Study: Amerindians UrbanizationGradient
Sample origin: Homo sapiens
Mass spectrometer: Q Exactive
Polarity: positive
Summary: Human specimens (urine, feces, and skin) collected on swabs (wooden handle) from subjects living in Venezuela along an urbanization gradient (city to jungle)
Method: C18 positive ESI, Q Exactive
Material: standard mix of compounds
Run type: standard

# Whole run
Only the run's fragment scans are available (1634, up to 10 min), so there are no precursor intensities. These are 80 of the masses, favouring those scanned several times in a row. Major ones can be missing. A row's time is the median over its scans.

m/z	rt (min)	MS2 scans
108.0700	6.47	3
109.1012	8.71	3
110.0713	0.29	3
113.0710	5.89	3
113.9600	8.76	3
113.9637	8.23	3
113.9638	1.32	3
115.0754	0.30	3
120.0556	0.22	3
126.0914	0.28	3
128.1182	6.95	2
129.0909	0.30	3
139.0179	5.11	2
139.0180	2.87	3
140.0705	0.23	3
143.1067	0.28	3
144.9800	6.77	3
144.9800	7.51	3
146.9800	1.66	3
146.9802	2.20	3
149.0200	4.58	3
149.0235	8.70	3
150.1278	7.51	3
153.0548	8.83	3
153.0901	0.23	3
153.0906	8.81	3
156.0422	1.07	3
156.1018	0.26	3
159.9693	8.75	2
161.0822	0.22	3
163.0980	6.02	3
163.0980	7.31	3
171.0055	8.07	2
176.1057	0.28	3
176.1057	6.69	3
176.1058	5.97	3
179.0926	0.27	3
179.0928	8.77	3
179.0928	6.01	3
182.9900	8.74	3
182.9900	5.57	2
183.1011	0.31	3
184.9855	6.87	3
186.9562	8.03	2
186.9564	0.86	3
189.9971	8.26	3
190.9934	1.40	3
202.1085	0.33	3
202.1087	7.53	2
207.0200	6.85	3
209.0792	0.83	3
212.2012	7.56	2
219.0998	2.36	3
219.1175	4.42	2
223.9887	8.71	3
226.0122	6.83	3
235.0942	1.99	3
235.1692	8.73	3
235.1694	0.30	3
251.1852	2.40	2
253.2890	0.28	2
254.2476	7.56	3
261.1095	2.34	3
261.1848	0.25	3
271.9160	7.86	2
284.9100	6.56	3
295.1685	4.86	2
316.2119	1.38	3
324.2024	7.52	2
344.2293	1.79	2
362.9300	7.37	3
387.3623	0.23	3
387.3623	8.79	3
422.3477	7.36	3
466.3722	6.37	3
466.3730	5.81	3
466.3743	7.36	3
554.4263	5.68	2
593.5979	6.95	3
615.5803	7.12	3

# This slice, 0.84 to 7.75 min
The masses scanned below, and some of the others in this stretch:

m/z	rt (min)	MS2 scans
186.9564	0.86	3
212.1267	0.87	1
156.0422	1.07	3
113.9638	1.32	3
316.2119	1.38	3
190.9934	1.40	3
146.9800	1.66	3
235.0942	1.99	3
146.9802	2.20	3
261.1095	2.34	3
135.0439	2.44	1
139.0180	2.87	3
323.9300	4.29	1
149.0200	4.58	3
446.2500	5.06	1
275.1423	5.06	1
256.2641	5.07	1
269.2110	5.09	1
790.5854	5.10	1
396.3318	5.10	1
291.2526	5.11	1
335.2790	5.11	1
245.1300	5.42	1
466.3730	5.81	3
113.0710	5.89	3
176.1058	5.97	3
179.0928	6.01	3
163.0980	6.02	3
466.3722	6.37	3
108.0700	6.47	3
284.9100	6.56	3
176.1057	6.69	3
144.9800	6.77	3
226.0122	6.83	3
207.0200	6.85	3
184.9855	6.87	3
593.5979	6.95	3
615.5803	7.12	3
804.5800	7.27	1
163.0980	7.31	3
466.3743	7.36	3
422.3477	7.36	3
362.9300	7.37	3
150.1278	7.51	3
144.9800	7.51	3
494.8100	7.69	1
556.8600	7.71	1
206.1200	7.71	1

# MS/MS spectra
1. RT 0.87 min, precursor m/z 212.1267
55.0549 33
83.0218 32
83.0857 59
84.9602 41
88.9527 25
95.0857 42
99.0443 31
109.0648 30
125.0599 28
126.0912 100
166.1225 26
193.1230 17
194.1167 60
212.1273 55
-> Precursor loses H2O to 194.1167, CH2O2 to 166.1225. Fragments with one fitting formula: 166.1225 C10H16NO+, 126.0912 C7H12NO+, 125.0599 C7H9O2+, 109.0648 C7H9O+, 99.0443 C5H7O2+, 95.0857 C7H11+, 83.0857 C6H11+. No confident formula. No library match.

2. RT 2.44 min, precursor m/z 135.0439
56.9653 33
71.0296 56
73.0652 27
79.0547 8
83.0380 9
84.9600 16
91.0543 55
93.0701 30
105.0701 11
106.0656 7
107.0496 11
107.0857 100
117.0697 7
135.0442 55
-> Tentative composition C8H7O2+. Possibly formed in the source.

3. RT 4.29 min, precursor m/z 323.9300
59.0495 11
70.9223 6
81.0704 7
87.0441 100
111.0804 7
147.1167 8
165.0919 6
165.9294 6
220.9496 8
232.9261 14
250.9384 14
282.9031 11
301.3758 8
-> Fragments with one fitting formula: 111.0804 C7H11O+, 87.0441 C4H7O2+, 81.0704 C6H9+, 59.0495 C3H7O+. No confident formula. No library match.

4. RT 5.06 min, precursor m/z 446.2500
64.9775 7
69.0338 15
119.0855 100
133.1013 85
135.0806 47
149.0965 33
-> Fragments with one fitting formula: 149.0965 C10H13O+, 135.0806 C9H11O+, 133.1013 C10H13+, 119.0855 C9H11+, 69.0338 C4H5O+. No confident formula. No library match.

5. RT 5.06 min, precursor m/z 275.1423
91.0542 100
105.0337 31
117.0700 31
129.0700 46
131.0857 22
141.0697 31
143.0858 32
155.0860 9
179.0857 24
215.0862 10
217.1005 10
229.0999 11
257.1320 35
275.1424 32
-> Ion C20H19O+, likely [M+H]+ of C20H18O; structure open.
Peak assignments: 91.0542 = C7H7+ loss of C13H12O; 105.0337 = C7H5O+ loss of C13H14; 117.0700 = C9H9+ loss of C11H10O; 129.0700 = C10H9+ loss of C10H10O; 131.0857 = C10H11+ loss of C10H8O; 141.0697 = C11H9+ loss of C9H10O; 143.0858 = C11H11+ loss of C9H8O; 155.0860 = C12H11+ loss of C8H8O; 179.0857 = C14H11+ loss of C6H8O; 215.0862 = C17H11+ loss of C3H8O; 217.1005 = C17H13+ loss of C3H6O; 257.1320 = C20H17+ loss of H2O; 275.1424 = C20H19O+ (precursor)

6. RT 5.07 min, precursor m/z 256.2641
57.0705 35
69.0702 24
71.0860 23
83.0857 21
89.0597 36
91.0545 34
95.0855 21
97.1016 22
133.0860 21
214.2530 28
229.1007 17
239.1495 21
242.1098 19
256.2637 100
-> Tentative composition C16H34NO+. This scan alone may not settle the call.

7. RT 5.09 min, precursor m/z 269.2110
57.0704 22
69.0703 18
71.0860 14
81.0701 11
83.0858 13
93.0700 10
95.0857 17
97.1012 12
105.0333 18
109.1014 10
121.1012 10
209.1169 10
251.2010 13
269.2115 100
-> Tentative composition C16H29O3+.
Peak assignments: 57.0704 = C4H9+; 69.0703 = C5H9+; 71.0860 = C5H11+ loss of C11H18O3; 81.0701 = C6H9+ loss of C10H20O3; 83.0858 = C6H11+ loss of C10H18O3; 93.0700 = C7H9+ loss of C9H20O3; 95.0857 = C7H11+ loss of C9H18O3; 97.1012 = C7H13+ loss of C9H16O3; 105.0333 = C7H5O+; 109.1014 = C8H13+ loss of C8H16O3; 121.1012 = C9H13+ loss of C7H16O3; 251.2010 = C16H27O2+ loss of H2O; 269.2115 = C16H29O3+ (precursor)

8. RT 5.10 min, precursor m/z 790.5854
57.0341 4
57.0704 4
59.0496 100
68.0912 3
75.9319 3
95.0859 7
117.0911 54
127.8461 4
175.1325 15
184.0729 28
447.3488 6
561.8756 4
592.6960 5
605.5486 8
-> Likely CC(O)COC(C)COC(C)COC(C)COC(C)COC(C)COC(C)COC(C)COC(C)COC(C)COC(C)COC(C)COC(C)CO (C39H80O14, [M+NH4]+).
Possible structures for C39H80O14 [M+NH4]+ (probability): CC(O)COC(C)COC(C)COC(C)COC(C)COC(C)COC(C)COC(C)COC(C)COC(C)COC(C)COC(C)COC(C)CO (77%); other (23%)
Peak assignments: 59.0496 = C3H7O+; 95.0859 = C7H11+; 117.0911 = C6H13O2+; 175.1325 = C9H19O3+

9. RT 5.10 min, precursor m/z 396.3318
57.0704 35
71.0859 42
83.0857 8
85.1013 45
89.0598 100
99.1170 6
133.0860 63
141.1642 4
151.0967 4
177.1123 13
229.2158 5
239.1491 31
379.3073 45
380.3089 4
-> Tentatively 2-[2-[2-[2-(2-decoxyethoxy)ethoxy]ethoxy]ethoxy]ethanol, CCCCCCCCCCOCCOCCOCCOCCOCCO or a related isomer (C20H42O6, [M+NH4]+). Likely class: Organooxygen compounds.
Peak assignments: 57.0704 = C4H9+; 71.0859 = C5H11+; 83.0857 = C6H11+; 85.1013 = C6H13+; 89.0598 = C4H9O2+; 99.1170 = C7H15+; 133.0860 = C6H13O3+; 141.1642 = C10H21+; 151.0967 = C6H15O4+; 177.1123 = C8H17O4+; 239.1491 = C10H23O6+ loss of C10H23N

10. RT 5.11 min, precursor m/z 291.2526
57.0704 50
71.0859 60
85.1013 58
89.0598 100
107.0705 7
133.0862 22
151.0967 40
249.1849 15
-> Likely 2-[2-(2-decoxyethoxy)ethoxy]ethanol, CCCCCCCCCCOCCOCCOCCO or a close isomer (C16H34O4, [M+H]+).
Peak assignments: 57.0704 = C4H9+; 71.0859 = C5H11+; 85.1013 = C6H13+; 107.0705 = C4H11O3+ loss of C12H24O; 151.0967 = C6H15O4+ loss of C10H20

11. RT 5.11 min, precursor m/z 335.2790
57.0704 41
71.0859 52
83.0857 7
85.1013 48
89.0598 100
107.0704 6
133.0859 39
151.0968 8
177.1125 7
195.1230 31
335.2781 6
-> Tentatively 2-[2-[2-(2-decoxyethoxy)ethoxy]ethoxy]ethanol, CCCCCCCCCCOCCOCCOCCOCCO or a related isomer (C18H38O5, [M+H]+). Likely class: Organooxygen compounds.
Peak assignments: 57.0704 = C4H9+; 71.0859 = C5H11+; 83.0857 = C6H11+; 85.1013 = C6H13+; 107.0704 = C4H11O3+; 151.0968 = C6H15O4+ loss of C12H24O; 195.1230 = C8H19O5+ loss of C10H20; 335.2781 = C18H39O5+ (precursor)

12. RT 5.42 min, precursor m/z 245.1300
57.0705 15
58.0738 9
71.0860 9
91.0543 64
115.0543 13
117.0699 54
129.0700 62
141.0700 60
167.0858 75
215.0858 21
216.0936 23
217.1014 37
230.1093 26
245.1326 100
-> Fragments with one fitting formula: 141.0700 C11H9+, 129.0700 C10H9+, 117.0699 C9H9+, 115.0543 C9H7+, 91.0543 C7H7+, 71.0860 C5H11+, 57.0705 C4H9+. Commonly read as 91.0543 (benzyl or tropylium), though other structures fit. Ranked ion formulas (unconfirmed): C17H18Na+ 0.08. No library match.

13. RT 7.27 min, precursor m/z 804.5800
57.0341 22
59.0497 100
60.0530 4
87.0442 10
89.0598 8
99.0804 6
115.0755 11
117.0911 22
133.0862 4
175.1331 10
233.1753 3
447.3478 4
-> Fragments with one fitting formula: 117.0911 C6H13O2+, 115.0755 C6H11O2+, 99.0804 C6H11O+, 89.0598 C4H9O2+, 87.0442 C4H7O2+, 59.0497 C3H7O+, 57.0341 C3H5O+. No confident formula. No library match.

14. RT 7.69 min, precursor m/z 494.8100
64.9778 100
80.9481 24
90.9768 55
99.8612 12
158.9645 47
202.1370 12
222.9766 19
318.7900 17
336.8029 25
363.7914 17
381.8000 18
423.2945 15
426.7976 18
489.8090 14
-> Reads as inorganic or metal-containing ion.

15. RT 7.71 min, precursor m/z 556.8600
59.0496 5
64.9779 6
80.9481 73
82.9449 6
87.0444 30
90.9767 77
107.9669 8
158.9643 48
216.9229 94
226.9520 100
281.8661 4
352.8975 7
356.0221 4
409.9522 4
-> Reads as inorganic or metal-containing ion.

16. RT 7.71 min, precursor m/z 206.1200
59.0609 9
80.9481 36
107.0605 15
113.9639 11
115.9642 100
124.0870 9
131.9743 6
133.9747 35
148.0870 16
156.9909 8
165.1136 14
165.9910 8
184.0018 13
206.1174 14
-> No confident formula. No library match.

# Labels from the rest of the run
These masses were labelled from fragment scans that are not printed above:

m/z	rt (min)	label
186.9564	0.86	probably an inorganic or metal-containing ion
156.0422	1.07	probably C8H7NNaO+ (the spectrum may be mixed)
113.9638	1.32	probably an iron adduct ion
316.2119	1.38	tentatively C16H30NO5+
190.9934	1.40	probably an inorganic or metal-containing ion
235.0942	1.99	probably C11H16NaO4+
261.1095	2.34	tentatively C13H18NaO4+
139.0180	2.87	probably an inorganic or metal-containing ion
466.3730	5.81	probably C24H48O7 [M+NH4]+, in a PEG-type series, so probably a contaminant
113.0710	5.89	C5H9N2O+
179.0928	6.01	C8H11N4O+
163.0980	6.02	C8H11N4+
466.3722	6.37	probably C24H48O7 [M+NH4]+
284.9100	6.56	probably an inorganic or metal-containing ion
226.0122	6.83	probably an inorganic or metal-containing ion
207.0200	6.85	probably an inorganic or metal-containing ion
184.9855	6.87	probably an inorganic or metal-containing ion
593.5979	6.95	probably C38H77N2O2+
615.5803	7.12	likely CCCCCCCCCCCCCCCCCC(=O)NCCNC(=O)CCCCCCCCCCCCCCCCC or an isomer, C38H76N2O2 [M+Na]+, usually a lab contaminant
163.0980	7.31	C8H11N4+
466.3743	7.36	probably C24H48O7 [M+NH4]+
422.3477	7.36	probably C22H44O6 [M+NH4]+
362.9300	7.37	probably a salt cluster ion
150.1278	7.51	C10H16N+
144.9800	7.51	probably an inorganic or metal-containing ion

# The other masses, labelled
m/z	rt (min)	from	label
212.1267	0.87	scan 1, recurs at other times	not assigned (perhaps background, or a peak's tail)
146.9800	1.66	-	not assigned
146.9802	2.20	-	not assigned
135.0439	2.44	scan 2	tentatively C8H7O2+
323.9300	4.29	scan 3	not assigned
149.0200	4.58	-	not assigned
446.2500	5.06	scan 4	not assigned
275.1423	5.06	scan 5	probably C20H18O [M+H]+
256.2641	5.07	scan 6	tentatively C16H34NO+
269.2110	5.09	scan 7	tentatively C16H29O3+
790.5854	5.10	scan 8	likely CC(O)COC(C)COC(C)COC(C)COC(C)COC(C)COC(C)COC(C)COC(C)COC(C)COC(C)COC(C)COC(C)CO, C39H80O14 [M+NH4]+, usually a lab contaminant
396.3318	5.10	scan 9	tentatively 2-[2-[2-[2-(2-decoxyethoxy)ethoxy]ethoxy]ethoxy]ethanol or an isomer, C20H42O6 [M+NH4]+, usually a lab contaminant
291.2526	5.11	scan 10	likely 2-[2-(2-decoxyethoxy)ethoxy]ethanol or an isomer, C16H34O4 [M+H]+, usually a lab contaminant
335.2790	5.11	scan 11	tentatively 2-[2-[2-(2-decoxyethoxy)ethoxy]ethoxy]ethanol or an isomer, C18H38O5 [M+H]+, usually a lab contaminant
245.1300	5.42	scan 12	not assigned
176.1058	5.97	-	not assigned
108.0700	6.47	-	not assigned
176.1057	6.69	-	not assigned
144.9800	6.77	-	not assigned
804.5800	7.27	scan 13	not assigned
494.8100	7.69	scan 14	probably an inorganic or metal-containing ion
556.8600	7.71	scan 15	probably an inorganic or metal-containing ion
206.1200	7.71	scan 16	not assigned